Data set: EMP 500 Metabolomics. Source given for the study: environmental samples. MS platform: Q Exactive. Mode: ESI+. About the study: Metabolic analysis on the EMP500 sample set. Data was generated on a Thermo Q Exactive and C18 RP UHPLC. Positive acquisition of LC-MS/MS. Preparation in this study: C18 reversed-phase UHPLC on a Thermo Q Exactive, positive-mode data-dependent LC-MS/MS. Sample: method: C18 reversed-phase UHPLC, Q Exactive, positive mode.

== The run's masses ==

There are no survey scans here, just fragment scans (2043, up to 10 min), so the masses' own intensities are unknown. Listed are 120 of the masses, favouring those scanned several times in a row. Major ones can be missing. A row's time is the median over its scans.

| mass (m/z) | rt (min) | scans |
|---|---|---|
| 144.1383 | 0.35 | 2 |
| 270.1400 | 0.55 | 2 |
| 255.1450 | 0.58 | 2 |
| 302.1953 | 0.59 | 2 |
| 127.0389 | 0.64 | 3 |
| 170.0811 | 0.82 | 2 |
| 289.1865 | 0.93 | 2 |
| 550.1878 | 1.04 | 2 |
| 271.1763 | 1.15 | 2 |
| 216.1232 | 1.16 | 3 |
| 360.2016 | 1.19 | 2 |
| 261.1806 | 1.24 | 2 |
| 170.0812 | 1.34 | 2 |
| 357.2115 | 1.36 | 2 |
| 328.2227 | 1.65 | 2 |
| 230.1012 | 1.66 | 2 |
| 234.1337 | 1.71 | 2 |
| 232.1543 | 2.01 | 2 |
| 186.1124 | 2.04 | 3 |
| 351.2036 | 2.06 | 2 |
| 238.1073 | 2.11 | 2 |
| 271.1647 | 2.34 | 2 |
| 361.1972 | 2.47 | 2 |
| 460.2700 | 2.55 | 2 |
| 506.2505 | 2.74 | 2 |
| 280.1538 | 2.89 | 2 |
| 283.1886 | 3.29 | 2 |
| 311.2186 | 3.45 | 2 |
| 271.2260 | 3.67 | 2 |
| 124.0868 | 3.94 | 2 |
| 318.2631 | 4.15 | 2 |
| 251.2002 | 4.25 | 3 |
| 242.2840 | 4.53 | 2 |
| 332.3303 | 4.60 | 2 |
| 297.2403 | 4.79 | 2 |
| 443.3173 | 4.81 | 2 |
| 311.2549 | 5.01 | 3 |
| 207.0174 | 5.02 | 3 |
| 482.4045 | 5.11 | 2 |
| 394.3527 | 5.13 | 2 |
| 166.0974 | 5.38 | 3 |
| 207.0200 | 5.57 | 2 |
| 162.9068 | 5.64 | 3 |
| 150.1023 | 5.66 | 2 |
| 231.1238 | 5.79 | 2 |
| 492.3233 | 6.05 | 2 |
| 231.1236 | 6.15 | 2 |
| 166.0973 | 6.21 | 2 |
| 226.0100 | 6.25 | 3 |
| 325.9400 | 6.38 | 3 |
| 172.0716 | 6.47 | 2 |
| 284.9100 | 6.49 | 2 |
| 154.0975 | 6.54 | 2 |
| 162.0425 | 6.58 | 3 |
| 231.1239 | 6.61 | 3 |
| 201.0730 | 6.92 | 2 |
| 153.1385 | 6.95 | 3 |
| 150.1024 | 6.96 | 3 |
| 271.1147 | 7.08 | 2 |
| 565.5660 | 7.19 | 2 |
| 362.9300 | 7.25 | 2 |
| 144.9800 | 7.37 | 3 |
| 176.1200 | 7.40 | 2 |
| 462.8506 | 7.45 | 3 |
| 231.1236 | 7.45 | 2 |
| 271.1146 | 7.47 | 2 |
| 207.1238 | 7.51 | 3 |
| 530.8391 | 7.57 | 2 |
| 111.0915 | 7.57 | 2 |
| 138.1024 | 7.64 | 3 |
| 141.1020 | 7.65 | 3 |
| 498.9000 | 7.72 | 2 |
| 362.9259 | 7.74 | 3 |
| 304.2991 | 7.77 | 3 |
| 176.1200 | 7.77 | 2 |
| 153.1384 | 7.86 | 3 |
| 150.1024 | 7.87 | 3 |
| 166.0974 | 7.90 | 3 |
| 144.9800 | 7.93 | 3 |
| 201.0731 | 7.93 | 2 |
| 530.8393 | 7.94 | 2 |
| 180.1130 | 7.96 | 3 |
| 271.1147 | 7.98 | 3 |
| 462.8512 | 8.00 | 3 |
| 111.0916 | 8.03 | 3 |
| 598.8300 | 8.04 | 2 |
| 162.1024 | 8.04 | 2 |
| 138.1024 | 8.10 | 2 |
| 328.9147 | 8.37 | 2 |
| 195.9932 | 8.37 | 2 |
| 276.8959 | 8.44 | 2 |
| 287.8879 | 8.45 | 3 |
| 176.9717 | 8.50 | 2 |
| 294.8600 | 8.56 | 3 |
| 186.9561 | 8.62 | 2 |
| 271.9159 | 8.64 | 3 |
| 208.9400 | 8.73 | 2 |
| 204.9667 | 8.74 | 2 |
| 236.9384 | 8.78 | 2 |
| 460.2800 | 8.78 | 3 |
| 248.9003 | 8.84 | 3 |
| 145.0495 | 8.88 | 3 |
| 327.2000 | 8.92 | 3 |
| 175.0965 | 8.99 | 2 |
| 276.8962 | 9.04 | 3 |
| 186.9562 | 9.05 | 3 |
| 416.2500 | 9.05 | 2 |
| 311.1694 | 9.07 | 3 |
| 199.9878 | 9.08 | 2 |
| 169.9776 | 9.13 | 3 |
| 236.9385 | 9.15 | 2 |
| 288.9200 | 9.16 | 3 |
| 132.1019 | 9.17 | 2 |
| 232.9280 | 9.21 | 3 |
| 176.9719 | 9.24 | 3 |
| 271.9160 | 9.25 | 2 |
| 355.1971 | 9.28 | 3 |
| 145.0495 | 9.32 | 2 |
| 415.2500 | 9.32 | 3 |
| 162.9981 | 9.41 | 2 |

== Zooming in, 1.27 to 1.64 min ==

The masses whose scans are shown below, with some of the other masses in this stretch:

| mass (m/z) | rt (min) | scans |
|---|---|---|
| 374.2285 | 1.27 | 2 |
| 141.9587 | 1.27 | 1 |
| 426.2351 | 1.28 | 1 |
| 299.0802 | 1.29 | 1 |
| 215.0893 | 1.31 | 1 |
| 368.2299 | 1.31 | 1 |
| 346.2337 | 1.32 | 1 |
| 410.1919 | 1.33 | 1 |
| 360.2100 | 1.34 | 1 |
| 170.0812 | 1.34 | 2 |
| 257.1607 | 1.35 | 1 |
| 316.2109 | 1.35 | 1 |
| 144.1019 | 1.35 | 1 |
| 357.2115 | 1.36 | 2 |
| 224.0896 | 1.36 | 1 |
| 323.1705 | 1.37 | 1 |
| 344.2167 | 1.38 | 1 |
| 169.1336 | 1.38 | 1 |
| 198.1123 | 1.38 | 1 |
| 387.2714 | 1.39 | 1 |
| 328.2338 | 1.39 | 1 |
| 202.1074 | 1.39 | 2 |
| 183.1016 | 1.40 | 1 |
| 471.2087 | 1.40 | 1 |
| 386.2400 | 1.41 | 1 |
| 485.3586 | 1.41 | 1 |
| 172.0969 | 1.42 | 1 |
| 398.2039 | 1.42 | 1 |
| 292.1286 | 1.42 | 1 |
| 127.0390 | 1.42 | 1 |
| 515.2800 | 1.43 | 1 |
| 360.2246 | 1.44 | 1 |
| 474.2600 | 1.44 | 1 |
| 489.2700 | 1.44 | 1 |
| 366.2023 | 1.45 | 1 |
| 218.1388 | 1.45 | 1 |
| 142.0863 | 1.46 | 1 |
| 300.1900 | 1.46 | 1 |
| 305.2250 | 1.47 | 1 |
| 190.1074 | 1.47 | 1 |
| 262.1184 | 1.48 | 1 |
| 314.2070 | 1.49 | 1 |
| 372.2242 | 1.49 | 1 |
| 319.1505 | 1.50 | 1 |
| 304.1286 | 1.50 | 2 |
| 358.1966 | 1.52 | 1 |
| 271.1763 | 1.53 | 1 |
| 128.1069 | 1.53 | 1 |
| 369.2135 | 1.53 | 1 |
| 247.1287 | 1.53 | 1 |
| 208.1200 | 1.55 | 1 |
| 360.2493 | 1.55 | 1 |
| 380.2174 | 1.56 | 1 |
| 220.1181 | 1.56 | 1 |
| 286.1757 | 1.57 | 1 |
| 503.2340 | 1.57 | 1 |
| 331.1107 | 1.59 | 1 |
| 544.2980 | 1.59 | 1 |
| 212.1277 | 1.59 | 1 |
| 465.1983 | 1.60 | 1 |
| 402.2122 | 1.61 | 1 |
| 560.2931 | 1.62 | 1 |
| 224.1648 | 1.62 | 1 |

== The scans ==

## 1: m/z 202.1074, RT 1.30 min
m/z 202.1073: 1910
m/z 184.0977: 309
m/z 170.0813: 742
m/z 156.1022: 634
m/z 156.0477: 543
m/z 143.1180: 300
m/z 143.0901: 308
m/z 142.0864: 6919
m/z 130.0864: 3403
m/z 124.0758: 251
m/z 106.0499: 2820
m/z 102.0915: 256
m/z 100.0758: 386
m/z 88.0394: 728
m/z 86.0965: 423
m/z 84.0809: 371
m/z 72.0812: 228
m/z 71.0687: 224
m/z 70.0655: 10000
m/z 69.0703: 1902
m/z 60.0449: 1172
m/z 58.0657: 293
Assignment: Ion formula C9H16NO4+; adduct and structure open. Class: Carboxylic acids and derivatives.
Assigned peaks: 60.0449 = C2H6NO+ (C7H10O3 lost); 69.0703 = C5H9+ (C4H7NO4 lost); 70.0655 = C4H8N+ (C5H8O4 lost); 86.0965 = C5H12N+ (C4H4O4 lost); 88.0394 = C3H6NO2+ (C6H10O2 lost); 106.0499 = C3H8NO3+ (C6H8O lost); 130.0864 = C6H12NO2+ (C3H4O2 lost); 142.0864 = C7H12NO2+ (C2H4O2 lost); 156.1022 = C8H14NO2+ (CH2O2 lost); 170.0813 = C8H12NO3+ (CH4O lost); 202.1073 = C9H16NO4+ precursor

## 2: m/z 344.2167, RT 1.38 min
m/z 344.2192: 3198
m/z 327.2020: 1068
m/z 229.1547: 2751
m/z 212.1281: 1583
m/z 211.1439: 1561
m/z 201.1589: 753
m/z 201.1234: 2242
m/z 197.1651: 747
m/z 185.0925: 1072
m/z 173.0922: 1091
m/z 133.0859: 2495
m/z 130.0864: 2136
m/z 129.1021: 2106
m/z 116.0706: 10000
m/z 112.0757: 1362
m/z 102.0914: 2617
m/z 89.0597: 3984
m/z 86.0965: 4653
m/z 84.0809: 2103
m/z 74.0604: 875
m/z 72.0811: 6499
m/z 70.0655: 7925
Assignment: Ranked ion formulas (unconfirmed): C16H30N3O5+ 0.14. Small ions: 173.0922 C7H13N2O3+, 130.0864 C6H12NO2+, 116.0706 C5H10NO2+, 112.0757 C6H10NO+, 102.0914 C5H12NO+, 89.0597 C4H9O2+, 86.0965 C5H12N+, 84.0809 C5H10N+, 74.0604 C3H8NO+, 72.0811 C4H10N+, 70.0655 C4H8N+. Commonly read as 89.0597 (polyethylene glycol unit), 86.0965 (leucine or isoleucine immonium), 84.0809 (lysine or pipecolate immonium), though other structures fit.

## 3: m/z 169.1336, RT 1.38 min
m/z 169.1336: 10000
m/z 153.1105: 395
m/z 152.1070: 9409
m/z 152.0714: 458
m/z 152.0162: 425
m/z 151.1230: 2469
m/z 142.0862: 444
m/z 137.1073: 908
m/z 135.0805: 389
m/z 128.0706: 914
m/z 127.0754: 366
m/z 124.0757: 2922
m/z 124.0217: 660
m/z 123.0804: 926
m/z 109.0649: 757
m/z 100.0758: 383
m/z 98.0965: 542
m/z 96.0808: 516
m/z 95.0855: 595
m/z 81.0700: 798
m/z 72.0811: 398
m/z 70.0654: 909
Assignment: Ion formula C9H17N2O+; adduct and structure open.
Assigned peaks: 70.0654 = C4H8N+ (C5H9NO lost); 72.0811 = C4H10N+ (C5H7NO lost); 81.0700 = C6H9+ (C3H8N2O lost); 95.0855 = C7H11+ (C2H6N2O lost); 96.0808 = C6H10N+ (C3H7NO lost); 98.0965 = C6H12N+ (C3H5NO lost); 100.0758 = C5H10NO+ (C4H7N lost); 109.0649 = C7H9O+ (C2H8N2 lost); 123.0804 = C8H11O+ (CH6N2 lost); 124.0757 = C7H10NO+ (C2H7N lost); 137.1073 = C8H13N2+ (CH4O lost); 151.1230 = C9H15N2+ (H2O lost); 152.1070 = C9H14NO+ (NH3 lost); 169.1336 = C9H17N2O+ precursor

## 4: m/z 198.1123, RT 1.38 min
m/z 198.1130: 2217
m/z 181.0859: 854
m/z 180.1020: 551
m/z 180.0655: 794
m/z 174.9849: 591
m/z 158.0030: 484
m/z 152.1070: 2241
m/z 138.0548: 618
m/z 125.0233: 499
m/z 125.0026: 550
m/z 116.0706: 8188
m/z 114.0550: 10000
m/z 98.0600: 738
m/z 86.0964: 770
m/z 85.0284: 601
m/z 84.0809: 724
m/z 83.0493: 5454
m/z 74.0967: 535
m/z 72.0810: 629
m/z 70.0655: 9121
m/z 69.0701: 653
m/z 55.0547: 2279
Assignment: Ion formula C10H16NO3+; adduct and structure open. Class: Carboxylic acids and derivatives.
Assigned peaks: 55.0547 = C4H7+ (C6H9NO3 lost); 69.0701 = C5H9+ (C5H7NO3 lost); 70.0655 = C4H8N+ (C6H8O3 lost); 72.0810 = C4H10N+ (C6H6O3 lost); 74.0967 = C4H12N+ (C6H4O3 lost); 83.0493 = C5H7O+ (C5H9NO2 lost); 84.0809 = C5H10N+ (C5H6O3 lost); 85.0284 = C4H5O2+ (C6H11NO lost); 86.0964 = C5H12N+ (C5H4O3 lost); 98.0600 = C5H8NO+ (C5H8O2 lost); 114.0550 = C5H8NO2+ (C5H8O lost); 116.0706 = C5H10NO2+ (C5H6O lost); 125.0233 = C6H5O3+ (C4H11N lost); 138.0548 = C7H8NO2+ (C3H8O lost); 152.1070 = C9H14NO+ (CH2O2 lost); 180.1020 = C10H14NO2+ (H2O lost); 181.0859 = C10H13O3+ (NH3 lost); 198.1130 = C10H16NO3+ precursor

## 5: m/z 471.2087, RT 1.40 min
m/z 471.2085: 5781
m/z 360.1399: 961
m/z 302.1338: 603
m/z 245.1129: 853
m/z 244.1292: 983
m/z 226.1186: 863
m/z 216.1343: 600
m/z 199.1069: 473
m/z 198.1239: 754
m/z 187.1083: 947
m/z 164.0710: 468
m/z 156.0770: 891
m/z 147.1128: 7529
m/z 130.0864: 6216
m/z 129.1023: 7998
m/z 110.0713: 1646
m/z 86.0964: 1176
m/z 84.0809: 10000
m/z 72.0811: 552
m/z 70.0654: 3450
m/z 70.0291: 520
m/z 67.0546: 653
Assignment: Ranked ion formulas (unconfirmed): C20H31N4O9+ 0.31. Small ions: 147.1128 C6H15N2O2+, 130.0864 C6H12NO2+, 129.1023 C6H13N2O+, 86.0964 C5H12N+, 84.0809 C5H10N+, 72.0811 C4H10N+, 70.0654 C4H8N+, 70.0291 C3H4NO+, 67.0546 C5H7+. Commonly read as 84.0809 (lysine or pipecolate immonium), 70.0654 (proline immonium), though other structures fit.

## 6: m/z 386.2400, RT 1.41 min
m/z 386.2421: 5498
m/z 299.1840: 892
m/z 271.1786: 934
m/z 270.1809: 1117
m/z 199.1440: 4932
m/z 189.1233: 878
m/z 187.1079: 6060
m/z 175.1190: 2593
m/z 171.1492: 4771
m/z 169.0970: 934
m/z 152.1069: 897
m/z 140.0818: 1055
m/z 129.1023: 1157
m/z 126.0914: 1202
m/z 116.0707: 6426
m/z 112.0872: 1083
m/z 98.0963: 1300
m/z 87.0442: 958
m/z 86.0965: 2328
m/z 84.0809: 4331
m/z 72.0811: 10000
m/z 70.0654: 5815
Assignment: Best ion formula, uncertain: C17H32N5O5+. This spectrum alone may not be enough to confirm it.
Assigned peaks: 70.0654 = C4H8N+; 72.0811 = C4H10N+; 84.0809 = C5H10N+; 86.0965 = C5H12N+; 87.0442 = C4H7O2+; 98.0963 = C6H12N+; 112.0872 = C5H10N3+; 116.0707 = C5H10NO2+; 126.0914 = C7H12NO+; 129.1023 = C6H13N2O+; 140.0818 = C6H10N3O+; 152.1069 = C9H14NO+; 169.0970 = C8H13N2O2+; 171.1492 = C9H19N2O+; 175.1190 = C6H15N4O2+; 187.1079 = C8H15N2O3+ (C9H17N3O2 lost); 189.1233 = C8H17N2O3+ (C9H15N3O2 lost); 199.1440 = C10H19N2O2+ (C7H13N3O3 lost); 270.1809 = C13H24N3O3+ (C4H8N2O2 lost); 386.2421 = C17H32N5O5+ precursor

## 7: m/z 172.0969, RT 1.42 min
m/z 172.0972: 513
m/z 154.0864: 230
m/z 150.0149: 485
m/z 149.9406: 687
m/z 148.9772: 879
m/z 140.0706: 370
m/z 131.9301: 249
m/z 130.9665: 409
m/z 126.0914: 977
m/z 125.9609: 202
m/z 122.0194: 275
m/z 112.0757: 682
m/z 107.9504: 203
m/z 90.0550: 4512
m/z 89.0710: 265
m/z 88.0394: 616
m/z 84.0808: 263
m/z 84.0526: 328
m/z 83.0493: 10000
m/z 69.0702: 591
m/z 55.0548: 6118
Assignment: Ion formula C8H14NO3+; adduct and structure open. Class: Carboxylic acids and derivatives.
Assigned peaks: 55.0548 = C4H7+ (C4H7NO3 lost); 69.0702 = C5H9+ (C3H5NO3 lost); 83.0493 = C5H7O+ (C3H7NO2 lost); 88.0394 = C3H6NO2+ (C5H8O lost); 90.0550 = C3H8NO2+ (C5H6O lost); 112.0757 = C6H10NO+ (C2H4O2 lost); 126.0914 = C7H12NO+ (CH2O2 lost); 172.0972 = C8H14NO3+ precursor

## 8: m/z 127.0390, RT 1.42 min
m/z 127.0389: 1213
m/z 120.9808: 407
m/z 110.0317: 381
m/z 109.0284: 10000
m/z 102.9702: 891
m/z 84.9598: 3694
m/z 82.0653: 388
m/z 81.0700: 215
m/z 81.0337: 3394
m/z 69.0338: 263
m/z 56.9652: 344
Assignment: Ion formula C6H7O3+; adduct and structure open.
Assigned peaks: 81.0337 = C5H5O+ (CH2O2 lost); 109.0284 = C6H5O2+ (H2O lost); 127.0389 = C6H7O3+ precursor

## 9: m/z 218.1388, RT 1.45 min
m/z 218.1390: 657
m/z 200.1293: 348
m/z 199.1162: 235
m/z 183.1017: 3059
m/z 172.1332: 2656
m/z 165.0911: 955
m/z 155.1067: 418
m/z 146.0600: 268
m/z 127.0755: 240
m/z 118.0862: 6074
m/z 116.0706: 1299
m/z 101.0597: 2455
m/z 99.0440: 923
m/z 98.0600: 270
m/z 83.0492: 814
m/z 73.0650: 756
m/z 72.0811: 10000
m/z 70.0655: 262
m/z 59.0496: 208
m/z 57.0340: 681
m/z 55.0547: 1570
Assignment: Ion formula C10H20NO4+; adduct and structure open. Class: Carboxylic acids and derivatives.
Assigned peaks: 55.0547 = C4H7+ (C6H13NO4 lost); 57.0340 = C3H5O+ (C7H15NO3 lost); 72.0811 = C4H10N+ (C6H10O4 lost); 73.0650 = C4H9O+ (C6H11NO3 lost); 83.0492 = C5H7O+ (C5H13NO3 lost); 99.0440 = C5H7O2+ (C5H13NO2 lost); 101.0597 = C5H9O2+ (C5H11NO2 lost); 116.0706 = C5H10NO2+ (C5H10O2 lost); 118.0862 = C5H12NO2+ (C5H8O2 lost); 155.1067 = C9H15O2+ (CH5NO2 lost); 165.0911 = C10H13O2+ (2 H2O + NH3 lost); 172.1332 = C9H18NO2+ (CH2O2 lost); 183.1017 = C10H15O3+ (H2O + NH3 lost); 218.1390 = C10H20NO4+ precursor

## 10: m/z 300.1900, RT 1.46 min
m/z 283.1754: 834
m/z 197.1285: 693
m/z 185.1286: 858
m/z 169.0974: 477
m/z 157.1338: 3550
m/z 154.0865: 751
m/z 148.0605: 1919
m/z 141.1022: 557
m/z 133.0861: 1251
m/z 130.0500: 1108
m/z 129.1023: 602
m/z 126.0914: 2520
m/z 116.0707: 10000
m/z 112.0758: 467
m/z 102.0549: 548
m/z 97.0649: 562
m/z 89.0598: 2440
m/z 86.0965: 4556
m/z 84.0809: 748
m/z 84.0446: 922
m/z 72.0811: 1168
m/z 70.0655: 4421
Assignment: Likely formula C14H25N3O4 ([M+H]+, ion C14H26N3O4+). Class: Carboxylic acids and derivatives.
Ranked candidates for C14H25N3O4 [M+H]+: Ala-Ile-Pro, CCC(C)C(NC(=O)C(C)N)C(=O)N1CCCC1C(=O)O, p=0.50; Ala-Leu-Pro, CC(C)CC(NC(=O)C(C)N)C(=O)N1CCCC1C(=O)O, p=0.04; Leu-Ala-Pro, CC(C)CC(N)C(=O)NC(C)C(=O)N1CCCC1C(=O)O, p=0.03; other, p=0.43
Assigned peaks: 70.0655 = C4H8N+; 72.0811 = C4H10N+; 84.0446 = C4H6NO+; 84.0809 = C5H10N+; 86.0965 = C5H12N+; 97.0649 = C6H9O+; 102.0549 = C4H8NO2+ (C10H18N2O2 lost); 112.0758 = C6H10NO+ (C8H16N2O3 lost); 116.0707 = C5H10NO2+ (C9H16N2O2 lost); 126.0914 = C7H12NO+ (C7H14N2O3 lost); 129.1023 = C6H13N2O+ (C8H13NO3 lost); 130.0500 = C5H8NO3+ (C9H18N2O lost); 141.1022 = C7H13N2O+ (C7H13NO3 lost); 148.0605 = C5H10NO4+ (C9H16N2 lost); 154.0865 = C8H12NO2+ (C6H14N2O2 lost); 157.1338 = C8H17N2O+ (C6H9NO3 lost); 169.0974 = C8H13N2O2+ (C6H13NO2 lost); 185.1286 = C9H17N2O2+ (C5H9NO2 lost); 197.1285 = C10H17N2O2+ (C4H9NO2 lost)

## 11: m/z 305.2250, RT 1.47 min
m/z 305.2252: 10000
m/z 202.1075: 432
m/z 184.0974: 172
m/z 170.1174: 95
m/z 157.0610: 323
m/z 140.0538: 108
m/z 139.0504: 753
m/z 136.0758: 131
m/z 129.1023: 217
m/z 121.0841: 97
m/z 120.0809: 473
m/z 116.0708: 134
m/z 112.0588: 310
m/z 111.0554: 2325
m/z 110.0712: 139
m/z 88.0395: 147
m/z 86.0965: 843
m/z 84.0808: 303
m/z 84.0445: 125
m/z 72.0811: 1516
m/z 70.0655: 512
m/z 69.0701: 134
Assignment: Ranked ion formulas (unconfirmed): C15H33N2O2S+ 0.23. Small ions: 129.1023 C6H13N2O+, 116.0708 C5H10NO2+, 88.0395 C3H6NO2+, 86.0965 C5H12N+, 84.0808 C5H10N+, 84.0445 C4H6NO+, 72.0811 C4H10N+, 70.0655 C4H8N+, 69.0701 C5H9+. Commonly read as 86.0965 (leucine or isoleucine immonium), 70.0655 (proline immonium), though other structures fit.

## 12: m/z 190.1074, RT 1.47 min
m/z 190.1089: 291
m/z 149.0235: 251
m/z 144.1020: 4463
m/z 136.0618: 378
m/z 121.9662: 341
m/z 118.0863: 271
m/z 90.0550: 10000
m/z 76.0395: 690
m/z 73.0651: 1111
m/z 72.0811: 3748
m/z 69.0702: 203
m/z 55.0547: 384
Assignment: Ion formula C8H16NO4+; adduct and structure open. Class: Carboxylic acids and derivatives.
Assigned peaks: 72.0811 = C4H10N+ (C4H6O4 lost); 73.0651 = C4H9O+ (C4H7NO3 lost); 76.0395 = C2H6NO2+ (C6H10O2 lost); 90.0550 = C3H8NO2+ (C5H8O2 lost); 144.1020 = C7H14NO2+ (CH2O2 lost); 190.1089 = C8H16NO4+ precursor

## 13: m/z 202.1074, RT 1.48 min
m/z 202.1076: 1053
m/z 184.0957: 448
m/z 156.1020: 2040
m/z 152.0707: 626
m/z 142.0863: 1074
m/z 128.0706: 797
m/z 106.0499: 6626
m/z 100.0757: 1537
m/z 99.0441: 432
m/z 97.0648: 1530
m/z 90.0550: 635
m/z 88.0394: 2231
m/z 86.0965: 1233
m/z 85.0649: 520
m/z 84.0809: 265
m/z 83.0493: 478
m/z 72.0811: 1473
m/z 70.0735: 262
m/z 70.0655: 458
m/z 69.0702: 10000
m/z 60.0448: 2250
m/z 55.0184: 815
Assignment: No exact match. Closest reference: a known compound, CCCC=CC(=O)NC(CCC(=O)O)C(=O)O ([M+H]+ 244.1179), shifted by -42.0106 (-C2H2O). Ion C9H16NO4+, neutral C9H15NO4. The formula is firmer than the structure.
Assigned peaks: 55.0184 = C3H3O+ (C6H13NO3 lost); 60.0448 = C2H6NO+ (C7H10O3 lost); 69.0702 = C5H9+ (C4H7NO4 lost); 70.0655 = C4H8N+ (C5H8O4 lost); 72.0811 = C4H10N+ (C5H6O4 lost); 84.0809 = C5H10N+ (C4H6O4 lost); 85.0649 = C5H9O+ (C4H7NO3 lost); 86.0965 = C5H12N+ (C4H4O4 lost); 88.0394 = C3H6NO2+ (C6H10O2 lost); 97.0648 = C6H9O+ (C3H7NO3 lost); 99.0441 = C5H7O2+ (C4H9NO2 lost); 106.0499 = C3H8NO3+ (C6H8O lost); 142.0863 = C7H12NO2+ (C2H4O2 lost); 156.1020 = C8H14NO2+ (CH2O2 lost); 202.1076 = C9H16NO4+ precursor

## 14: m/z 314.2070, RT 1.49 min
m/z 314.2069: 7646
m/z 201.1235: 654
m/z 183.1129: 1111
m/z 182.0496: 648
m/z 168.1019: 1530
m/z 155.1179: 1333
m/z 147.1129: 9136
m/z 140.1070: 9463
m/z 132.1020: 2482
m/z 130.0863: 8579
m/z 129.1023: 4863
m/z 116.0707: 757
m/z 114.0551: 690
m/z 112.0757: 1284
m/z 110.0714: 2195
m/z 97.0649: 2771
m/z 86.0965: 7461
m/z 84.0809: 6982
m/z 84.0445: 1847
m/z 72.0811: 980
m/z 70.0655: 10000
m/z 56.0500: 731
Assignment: Likely formula C15H27N3O4 ([M+H]+, ion C15H28N3O4+).
Assigned peaks: 56.0500 = C3H6N+; 70.0655 = C4H8N+; 72.0811 = C4H10N+; 84.0445 = C4H6NO+; 84.0809 = C5H10N+; 86.0965 = C5H12N+; 97.0649 = C6H9O+; 110.0714 = C5H8N3+; 112.0757 = C6H10NO+; 114.0551 = C5H8NO2+; 116.0707 = C5H10NO2+ (C10H18N2O2 lost); 129.1023 = C6H13N2O+ (C9H15NO3 lost); 130.0863 = C6H12NO2+ (C9H16N2O2 lost); 132.1020 = C6H14NO2+ (C9H14N2O2 lost); 140.1070 = C8H14NO+ (C7H14N2O3 lost); 147.1129 = C6H15N2O2+ (C9H13NO2 lost); 155.1179 = C8H15N2O+ (C7H13NO3 lost); 168.1019 = C9H14NO2+ (C6H14N2O2 lost); 183.1129 = C9H15N2O2+ (C6H13NO2 lost); 201.1235 = C9H17N2O3+ (C6H11NO lost); 314.2069 = C15H28N3O4+ precursor

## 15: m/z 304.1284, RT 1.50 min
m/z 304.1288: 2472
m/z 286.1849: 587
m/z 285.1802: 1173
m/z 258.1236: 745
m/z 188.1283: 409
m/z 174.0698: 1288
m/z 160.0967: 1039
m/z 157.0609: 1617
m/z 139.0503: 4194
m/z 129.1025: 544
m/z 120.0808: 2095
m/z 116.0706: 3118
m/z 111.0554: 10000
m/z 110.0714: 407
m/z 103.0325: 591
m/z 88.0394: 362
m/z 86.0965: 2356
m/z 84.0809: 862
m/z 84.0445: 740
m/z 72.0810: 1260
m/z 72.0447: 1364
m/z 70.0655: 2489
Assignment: Likely formula C15H17N3O4 ([M+H]+, ion C15H18N3O4+). Class: Carboxylic acids and derivatives.
Ranked candidates for C15H17N3O4 [M+H]+: O=C(NC(Cc1ccccc1)C(=O)O)C(O)Cc1cnc[nH]1 (in silico), p=0.15; other, p=0.85
Assigned peaks: 70.0655 = C4H8N+; 72.0447 = C3H6NO+; 72.0810 = C4H10N+; 84.0445 = C4H6NO+; 84.0809 = C5H10N+; 86.0965 = C5H12N+; 110.0714 = C5H8N3+ (C10H10O4 lost); 111.0554 = C5H7N2O+ (C10H11NO3 lost); 116.0706 = C5H10NO2+ (C10H8N2O2 lost); 120.0808 = C8H10N+ (C7H8N2O4 lost); 129.1025 = C6H13N2O+ (C9H5NO3 lost); 139.0503 = C6H7N2O2+ (C9H11NO2 lost); 157.0609 = C6H9N2O3+ (C9H9NO lost); 160.0967 = C7H14NO3+ (C8H4N2O lost); 258.1236 = C14H16N3O2+ (CH2O2 lost); 304.1288 = C15H18N3O4+ precursor

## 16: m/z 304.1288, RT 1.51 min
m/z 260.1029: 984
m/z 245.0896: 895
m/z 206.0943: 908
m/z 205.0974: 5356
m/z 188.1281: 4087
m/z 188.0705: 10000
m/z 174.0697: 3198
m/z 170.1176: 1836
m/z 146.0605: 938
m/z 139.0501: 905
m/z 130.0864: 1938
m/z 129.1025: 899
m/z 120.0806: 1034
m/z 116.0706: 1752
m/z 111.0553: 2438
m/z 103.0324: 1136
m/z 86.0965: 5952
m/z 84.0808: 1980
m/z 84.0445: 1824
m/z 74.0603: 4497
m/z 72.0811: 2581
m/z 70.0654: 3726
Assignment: Likely formula C15H17N3O4 ([M+H]+, ion C15H18N3O4+). Class: Carboxylic acids and derivatives. This scan alone may not settle the call.
Ranked candidates for C15H17N3O4 [M+H]+: O=C(NC(Cc1ccccc1)C(=O)O)C(O)Cc1cnc[nH]1 (in silico), p=0.14; other, p=0.86
Assigned peaks: 70.0654 = C4H8N+; 72.0811 = C4H10N+; 74.0603 = C3H8NO+; 84.0445 = C4H6NO+; 84.0808 = C5H10N+; 86.0965 = C5H12N+; 111.0553 = C5H7N2O+ (C10H11NO3 lost); 116.0706 = C5H10NO2+ (C10H8N2O2 lost); 120.0806 = C8H10N+ (C7H8N2O4 lost); 129.1025 = C6H13N2O+ (C9H5NO3 lost); 130.0864 = C6H12NO2+ (C9H6N2O2 lost); 139.0501 = C6H7N2O2+ (C9H11NO2 lost); 146.0605 = C9H8NO+ (C6H10N2O3 lost); 188.0705 = C11H10NO2+ (C4H8N2O2 lost); 205.0974 = C11H13N2O2+ (C4H5NO2 lost); 260.1029 = C13H14N3O3+ (C2H4O lost)

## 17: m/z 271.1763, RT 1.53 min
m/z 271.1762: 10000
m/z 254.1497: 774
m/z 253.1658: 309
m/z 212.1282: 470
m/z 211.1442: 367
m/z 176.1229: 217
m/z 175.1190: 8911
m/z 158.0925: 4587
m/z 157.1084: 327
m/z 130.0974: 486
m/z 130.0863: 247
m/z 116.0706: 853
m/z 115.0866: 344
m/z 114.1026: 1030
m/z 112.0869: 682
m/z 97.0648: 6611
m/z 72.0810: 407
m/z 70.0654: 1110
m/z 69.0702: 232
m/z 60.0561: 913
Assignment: Likely formula C12H22N4O3 ([M+H]+, ion C12H23N4O3+). Class: Carboxylic acids and derivatives.
Ranked candidates for C12H22N4O3 [M+H]+: CCCC=CC(=O)NC(CCCNC(=N)N)C(=O)O (in silico), p=0.11; other, p=0.89
Assigned peaks: 70.0654 = C4H8N+; 72.0810 = C4H10N+ (C8H13N3O3 lost); 97.0648 = C6H9O+ (C6H14N4O2 lost); 112.0869 = C5H10N3+ (C7H13NO3 lost); 114.1026 = C5H12N3+ (C7H11NO3 lost); 116.0706 = C5H10NO2+ (C7H13N3O lost); 130.0974 = C5H12N3O+ (C7H11NO2 lost); 158.0925 = C6H12N3O2+ (C6H11NO lost); 175.1190 = C6H15N4O2+ (C6H8O lost); 211.1442 = C11H19N2O2+ (CH4N2O lost); 212.1282 = C11H18NO3+ (CH5N3 lost); 254.1497 = C12H20N3O3+ (NH3 lost); 271.1762 = C12H23N4O3+ precursor

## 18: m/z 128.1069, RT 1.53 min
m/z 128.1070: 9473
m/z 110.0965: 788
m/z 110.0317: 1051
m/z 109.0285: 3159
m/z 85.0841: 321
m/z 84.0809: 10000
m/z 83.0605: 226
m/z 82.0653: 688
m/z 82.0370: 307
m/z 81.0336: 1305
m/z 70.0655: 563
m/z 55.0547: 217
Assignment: Ion formula C7H14NO+; adduct and structure open.
Assigned peaks: 70.0655 = C4H8N+ (C3H6O lost); 82.0653 = C5H8N+ (C2H6O lost); 84.0809 = C5H10N+ (C2H4O lost); 110.0965 = C7H12N+ (H2O lost); 128.1070 = C7H14NO+ precursor

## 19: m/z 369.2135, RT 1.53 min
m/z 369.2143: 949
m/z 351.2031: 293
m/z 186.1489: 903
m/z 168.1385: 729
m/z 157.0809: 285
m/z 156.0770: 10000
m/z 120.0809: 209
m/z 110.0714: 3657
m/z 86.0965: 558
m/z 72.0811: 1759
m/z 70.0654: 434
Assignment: Likely formula C17H28N4O5 ([M+H]+, ion C17H29N4O5+). Class: Carboxylic acids and derivatives.
Assigned peaks: 70.0654 = C4H8N+; 72.0811 = C4H10N+; 86.0965 = C5H12N+; 110.0714 = C5H8N3+; 156.0770 = C6H10N3O2+; 168.1385 = C10H18NO+; 186.1489 = C10H20NO2+ (C7H9N3O3 lost); 369.2143 = C17H29N4O5+ precursor

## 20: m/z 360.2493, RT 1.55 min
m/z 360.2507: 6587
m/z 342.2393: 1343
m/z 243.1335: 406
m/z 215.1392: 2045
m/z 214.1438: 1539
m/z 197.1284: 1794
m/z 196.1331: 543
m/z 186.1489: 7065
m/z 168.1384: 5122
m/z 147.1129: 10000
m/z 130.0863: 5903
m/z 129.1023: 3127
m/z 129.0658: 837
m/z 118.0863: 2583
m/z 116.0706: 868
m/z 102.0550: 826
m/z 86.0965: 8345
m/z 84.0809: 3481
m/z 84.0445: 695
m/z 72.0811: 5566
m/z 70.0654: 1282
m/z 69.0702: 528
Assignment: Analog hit: leucylvalyllysine | CC(C)CC(N)C(=O)NC(C(=O)NC(CCCCN)C(=O)O)C(C)C | [M+H]+ | delta +0.9840 | +O -HN. Likely C17H33N3O5, observed as [M+H]+. The formula is firmer than the structure.
Assigned peaks: 70.0654 = C4H8N+; 72.0811 = C4H10N+; 84.0445 = C4H6NO+; 84.0809 = C5H10N+; 86.0965 = C5H12N+; 102.0550 = C4H8NO2+; 116.0706 = C5H10NO2+; 129.0658 = C5H9N2O2+; 129.1023 = C6H13N2O+; 130.0863 = C6H12NO2+; 147.1129 = C6H15N2O2+; 186.1489 = C10H20NO2+ (C7H14N2O3 lost); 214.1438 = C11H20NO3+ (C6H14N2O2 lost); 360.2507 = C17H34N3O5+ precursor

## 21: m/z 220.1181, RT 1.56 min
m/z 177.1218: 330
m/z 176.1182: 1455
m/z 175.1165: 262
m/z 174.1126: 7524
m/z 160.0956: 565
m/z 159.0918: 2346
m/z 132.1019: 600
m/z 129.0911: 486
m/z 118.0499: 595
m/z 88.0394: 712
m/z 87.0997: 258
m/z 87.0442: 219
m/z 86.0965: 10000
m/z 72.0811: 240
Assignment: Likely formula C9H17NO5 ([M+H]+, ion C9H18NO5+). Class: Carboxylic acids and derivatives.
Assigned peaks: 86.0965 = C5H12N+ (C4H6O5 lost); 88.0394 = C3H6NO2+ (C6H12O3 lost); 118.0499 = C4H8NO3+ (C5H10O2 lost); 129.0911 = C7H13O2+ (C2H5NO3 lost); 132.1019 = C6H14NO2+ (C3H4O3 lost); 174.1126 = C8H16NO3+ (CH2O2 lost)

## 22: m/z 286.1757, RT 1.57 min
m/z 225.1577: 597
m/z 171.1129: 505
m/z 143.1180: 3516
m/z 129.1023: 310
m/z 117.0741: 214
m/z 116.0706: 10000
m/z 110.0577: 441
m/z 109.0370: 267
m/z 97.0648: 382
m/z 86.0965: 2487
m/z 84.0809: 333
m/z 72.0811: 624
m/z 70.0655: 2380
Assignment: [M+H]+ of C13H23N3O4; a weak lead is Ala-Val-Pro, CC(N)C(=O)NC(C(=O)N1CCCC1C(=O)O)C(C)C or something close to it. Class: Carboxylic acids and derivatives.
Ranked candidates for C13H23N3O4 [M+H]+: Ala-Val-Pro, CC(N)C(=O)NC(C(=O)N1CCCC1C(=O)O)C(C)C, p=0.50; Val-Ala-Pro, CC(NC(=O)C(N)C(C)C)C(=O)N1CCCC1C(=O)O, p=0.04; CC(C)CC(N)C(=O)NCC(=O)N1CCCC1C(=O)O, p=0.04; other, p=0.42
Assigned peaks: 70.0655 = C4H8N+; 72.0811 = C4H10N+; 86.0965 = C5H12N+; 116.0706 = C5H10NO2+ (C8H14N2O2 lost); 143.1180 = C7H15N2O+ (C6H9NO3 lost); 171.1129 = C8H15N2O2+ (C5H9NO2 lost)

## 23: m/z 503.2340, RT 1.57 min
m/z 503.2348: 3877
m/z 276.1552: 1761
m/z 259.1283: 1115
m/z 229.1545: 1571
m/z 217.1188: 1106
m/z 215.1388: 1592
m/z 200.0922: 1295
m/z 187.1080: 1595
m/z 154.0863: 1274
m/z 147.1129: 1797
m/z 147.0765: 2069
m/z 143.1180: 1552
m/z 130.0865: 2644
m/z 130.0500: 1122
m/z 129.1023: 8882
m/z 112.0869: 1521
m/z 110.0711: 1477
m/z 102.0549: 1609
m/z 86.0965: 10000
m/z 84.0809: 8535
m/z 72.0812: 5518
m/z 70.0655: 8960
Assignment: Ranked ion formulas (unconfirmed): C21H35N4O10+ 0.15. Small ions: 154.0863 C8H12NO2+, 147.1129 C6H15N2O2+, 147.0765 C5H11N2O3+, 143.1180 C7H15N2O+, 130.0865 C6H12NO2+, 130.0500 C5H8NO3+, 129.1023 C6H13N2O+, 112.0869 C5H10N3+, 110.0711 C5H8N3+, 102.0549 C4H8NO2+, 86.0965 C5H12N+, 84.0809 C5H10N+, 72.0812 C4H10N+, 70.0655 C4H8N+. Commonly read as 86.0965 (leucine or isoleucine immonium), 84.0809 (lysine or pipecolate immonium), 70.0655 (proline immonium), though other structures fit.

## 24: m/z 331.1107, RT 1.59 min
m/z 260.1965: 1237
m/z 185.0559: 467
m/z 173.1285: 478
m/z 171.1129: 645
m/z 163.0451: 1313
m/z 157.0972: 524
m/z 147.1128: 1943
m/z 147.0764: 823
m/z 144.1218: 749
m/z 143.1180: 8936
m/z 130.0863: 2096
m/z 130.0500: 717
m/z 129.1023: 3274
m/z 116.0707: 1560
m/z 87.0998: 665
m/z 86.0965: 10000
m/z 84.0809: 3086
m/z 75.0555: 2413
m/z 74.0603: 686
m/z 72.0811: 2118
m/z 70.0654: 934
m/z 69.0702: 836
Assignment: Ranked ion formulas (unconfirmed): C17H19N2O3S+ 0.61. The first would be C17H18N2O3S as [M+H]+. If C17H19N2O3S+: assigned ions: 157.0972 C7H13N2O2+, 147.0764 C5H11N2O3+, 130.0863 C6H12NO2+, 130.0500 C5H8NO3+, 129.1023 C6H13N2O+, 116.0707 C5H10NO2+, 86.0965 C5H12N+, 84.0809 C5H10N+, 75.0555 C2H7N2O+, 74.0603 C3H8NO+, 72.0811 C4H10N+, 70.0654 C4H8N+, 69.0702 C5H9+.

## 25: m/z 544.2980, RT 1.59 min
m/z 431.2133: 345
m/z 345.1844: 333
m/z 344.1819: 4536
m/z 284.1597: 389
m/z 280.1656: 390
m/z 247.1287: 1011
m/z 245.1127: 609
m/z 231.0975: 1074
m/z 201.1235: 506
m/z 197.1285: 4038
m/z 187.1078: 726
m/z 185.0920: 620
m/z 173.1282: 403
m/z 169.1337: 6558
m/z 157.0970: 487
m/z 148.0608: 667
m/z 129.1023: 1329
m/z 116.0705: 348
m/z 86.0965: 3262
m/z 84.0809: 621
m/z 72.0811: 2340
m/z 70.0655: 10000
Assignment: Likely formula C24H41N5O9 ([M+H]+, ion C24H42N5O9+).
Assigned peaks: 70.0655 = C4H8N+; 72.0811 = C4H10N+; 84.0809 = C5H10N+; 86.0965 = C5H12N+; 129.1023 = C6H13N2O+; 157.0970 = C7H13N2O2+; 169.1337 = C9H17N2O+; 173.1282 = C8H17N2O2+; 185.0920 = C8H13N2O3+; 187.1078 = C8H15N2O3+; 197.1285 = C10H17N2O2+; 201.1235 = C9H17N2O3+; 231.0975 = C9H15N2O5+; 245.1127 = C10H17N2O5+; 247.1287 = C10H19N2O5+; 344.1819 = C15H26N3O6+

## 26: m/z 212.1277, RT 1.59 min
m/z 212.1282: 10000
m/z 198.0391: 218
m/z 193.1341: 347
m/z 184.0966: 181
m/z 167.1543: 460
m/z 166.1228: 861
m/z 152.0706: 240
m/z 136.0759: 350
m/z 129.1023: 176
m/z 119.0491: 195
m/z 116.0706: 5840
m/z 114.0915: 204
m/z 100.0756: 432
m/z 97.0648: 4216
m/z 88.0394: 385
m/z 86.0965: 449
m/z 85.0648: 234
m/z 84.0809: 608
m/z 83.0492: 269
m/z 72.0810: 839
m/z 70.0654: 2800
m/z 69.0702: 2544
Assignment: Ion formula C11H18NO3+; adduct and structure open. Class: Carboxylic acids and derivatives.
Assigned peaks: 69.0702 = C5H9+ (C6H9NO3 lost); 70.0654 = C4H8N+ (C7H10O3 lost); 72.0810 = C4H10N+ (C7H8O3 lost); 83.0492 = C5H7O+ (C6H11NO2 lost); 84.0809 = C5H10N+ (C6H8O3 lost); 85.0648 = C5H9O+ (C6H9NO2 lost); 86.0965 = C5H12N+ (C6H6O3 lost); 88.0394 = C3H6NO2+ (C8H12O lost); 97.0648 = C6H9O+ (C5H9NO2 lost); 100.0756 = C5H10NO+ (C6H8O2 lost); 116.0706 = C5H10NO2+ (C6H8O lost); 136.0759 = C8H10NO+ (C3H8O2 lost); 152.0706 = C8H10NO2+ (C3H8O lost); 166.1228 = C10H16NO+ (CH2O2 lost); 212.1282 = C11H18NO3+ precursor

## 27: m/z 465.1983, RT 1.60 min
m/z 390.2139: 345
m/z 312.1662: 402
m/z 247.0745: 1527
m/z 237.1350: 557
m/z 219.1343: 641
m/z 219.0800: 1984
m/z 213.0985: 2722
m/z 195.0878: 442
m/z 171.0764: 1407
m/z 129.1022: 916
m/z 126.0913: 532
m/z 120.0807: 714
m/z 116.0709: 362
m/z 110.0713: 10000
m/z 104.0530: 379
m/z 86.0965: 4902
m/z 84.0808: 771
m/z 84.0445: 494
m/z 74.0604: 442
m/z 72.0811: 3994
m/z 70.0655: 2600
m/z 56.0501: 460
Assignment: Likely formula C18H32N4O8S ([M+H]+, ion C18H33N4O8S+). This scan alone may not settle the call.
Ranked candidates for C18H32N4O8S [M+H]+: CSCCC(NC(=O)C(N)CC(=O)O)C(=O)NC(C(=O)NC(C(=O)O)C(C)O)C(C)C (in silico), p=0.12; other, p=0.88
Assigned peaks: 56.0501 = C3H6N+; 70.0655 = C4H8N+; 72.0811 = C4H10N+; 74.0604 = C3H8NO+; 84.0445 = C4H6NO+; 84.0808 = C5H10N+; 86.0965 = C5H12N+; 110.0713 = C5H8N3+; 120.0807 = C8H10N+; 126.0913 = C7H12NO+; 129.1022 = C6H13N2O+; 171.0764 = C7H11N2O3+; 195.0878 = C8H11N4O2+; 213.0985 = C8H13N4O3+; 219.1343 = C9H19N2O4+; 237.1350 = C11H17N4O2+; 312.1662 = C12H26NO8+ (C6H7N3S lost)

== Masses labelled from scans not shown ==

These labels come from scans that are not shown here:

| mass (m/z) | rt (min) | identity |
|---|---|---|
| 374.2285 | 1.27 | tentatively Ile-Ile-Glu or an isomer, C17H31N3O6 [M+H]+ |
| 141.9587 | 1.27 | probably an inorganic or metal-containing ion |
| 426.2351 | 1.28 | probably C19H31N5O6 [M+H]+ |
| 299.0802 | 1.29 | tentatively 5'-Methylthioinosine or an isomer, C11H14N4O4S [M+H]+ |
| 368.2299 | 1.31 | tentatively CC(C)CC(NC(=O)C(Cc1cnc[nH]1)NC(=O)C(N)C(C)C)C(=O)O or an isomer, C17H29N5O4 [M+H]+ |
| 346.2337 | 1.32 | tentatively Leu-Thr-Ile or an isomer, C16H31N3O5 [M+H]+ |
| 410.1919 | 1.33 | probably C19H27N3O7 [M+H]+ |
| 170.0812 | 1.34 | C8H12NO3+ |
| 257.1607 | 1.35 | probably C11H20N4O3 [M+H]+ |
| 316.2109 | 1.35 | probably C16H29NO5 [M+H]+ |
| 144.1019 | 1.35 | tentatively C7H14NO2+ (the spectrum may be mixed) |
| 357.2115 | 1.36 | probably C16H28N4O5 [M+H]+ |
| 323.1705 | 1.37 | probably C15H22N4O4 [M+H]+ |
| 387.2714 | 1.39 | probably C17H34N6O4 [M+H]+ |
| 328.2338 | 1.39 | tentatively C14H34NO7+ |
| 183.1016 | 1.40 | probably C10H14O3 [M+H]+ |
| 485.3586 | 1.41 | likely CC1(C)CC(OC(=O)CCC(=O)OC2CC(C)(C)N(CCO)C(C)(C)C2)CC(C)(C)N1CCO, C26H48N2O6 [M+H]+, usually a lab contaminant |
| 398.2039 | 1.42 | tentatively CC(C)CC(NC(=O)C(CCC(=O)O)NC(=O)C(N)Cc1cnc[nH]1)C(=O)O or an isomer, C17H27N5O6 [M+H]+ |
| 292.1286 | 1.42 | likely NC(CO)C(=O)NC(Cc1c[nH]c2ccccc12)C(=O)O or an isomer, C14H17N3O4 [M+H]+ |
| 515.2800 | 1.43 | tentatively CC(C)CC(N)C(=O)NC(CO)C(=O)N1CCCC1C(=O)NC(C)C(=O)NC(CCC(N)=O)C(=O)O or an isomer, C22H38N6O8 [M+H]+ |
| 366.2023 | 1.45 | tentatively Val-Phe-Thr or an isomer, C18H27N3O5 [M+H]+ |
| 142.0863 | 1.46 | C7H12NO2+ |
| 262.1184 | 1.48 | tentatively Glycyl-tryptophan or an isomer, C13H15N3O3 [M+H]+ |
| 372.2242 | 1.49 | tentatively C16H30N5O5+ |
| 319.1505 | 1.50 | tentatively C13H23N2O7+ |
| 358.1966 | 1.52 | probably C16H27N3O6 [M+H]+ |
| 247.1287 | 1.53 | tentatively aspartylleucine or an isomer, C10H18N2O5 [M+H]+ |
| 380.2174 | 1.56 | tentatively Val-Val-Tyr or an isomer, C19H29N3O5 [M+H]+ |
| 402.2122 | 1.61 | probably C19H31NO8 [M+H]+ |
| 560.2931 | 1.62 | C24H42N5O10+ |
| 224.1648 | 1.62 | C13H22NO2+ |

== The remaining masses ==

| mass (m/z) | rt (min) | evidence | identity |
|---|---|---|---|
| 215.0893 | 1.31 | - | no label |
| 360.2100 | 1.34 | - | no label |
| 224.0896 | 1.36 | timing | probably [M+Na]+ of the molecule that gives 202.1074 (C9H15NO4) |
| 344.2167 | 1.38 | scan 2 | no label |
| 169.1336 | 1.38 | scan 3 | C9H17N2O+ |
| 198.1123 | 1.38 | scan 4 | C10H16NO3+ |
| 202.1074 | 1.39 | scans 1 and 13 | probably C9H15NO4 [M+H]+ |
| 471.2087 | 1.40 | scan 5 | no label |
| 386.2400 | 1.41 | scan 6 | tentatively C17H32N5O5+ |
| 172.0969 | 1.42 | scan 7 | C8H14NO3+ |
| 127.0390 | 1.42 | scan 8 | C6H7O3+ |
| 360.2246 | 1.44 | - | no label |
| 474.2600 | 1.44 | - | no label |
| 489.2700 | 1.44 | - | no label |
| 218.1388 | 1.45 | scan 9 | C10H20NO4+ |
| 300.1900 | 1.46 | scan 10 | probably C14H25N3O4 [M+H]+ |
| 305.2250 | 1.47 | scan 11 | no label |
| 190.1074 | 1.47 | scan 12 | C8H16NO4+ |
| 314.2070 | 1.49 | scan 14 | probably C15H27N3O4 [M+H]+ |
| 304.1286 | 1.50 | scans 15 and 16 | probably C15H17N3O4 [M+H]+ |
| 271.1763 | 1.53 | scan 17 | probably C12H22N4O3 [M+H]+ |
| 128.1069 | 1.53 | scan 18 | C7H14NO+ |
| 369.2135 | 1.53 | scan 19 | probably C17H28N4O5 [M+H]+ |
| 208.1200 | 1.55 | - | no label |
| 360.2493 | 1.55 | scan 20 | probably C17H33N3O5 [M+H]+ |
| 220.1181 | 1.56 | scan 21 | probably C9H17NO5 [M+H]+ |
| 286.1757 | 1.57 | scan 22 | tentatively Ala-Val-Pro or an isomer, C13H23N3O4 [M+H]+ |
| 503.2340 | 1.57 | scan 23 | no label |
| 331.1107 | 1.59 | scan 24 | no label |
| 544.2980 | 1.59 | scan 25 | probably C24H41N5O9 [M+H]+ |
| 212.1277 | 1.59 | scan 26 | C11H18NO3+ |
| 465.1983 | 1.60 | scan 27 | probably C18H32N4O8S [M+H]+ |

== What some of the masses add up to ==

- At 1.39 min, 2 masses probably come from one molecule, C9H15NO4: 202.1074 [M+H]+ and 224.0896 [M+Na]+.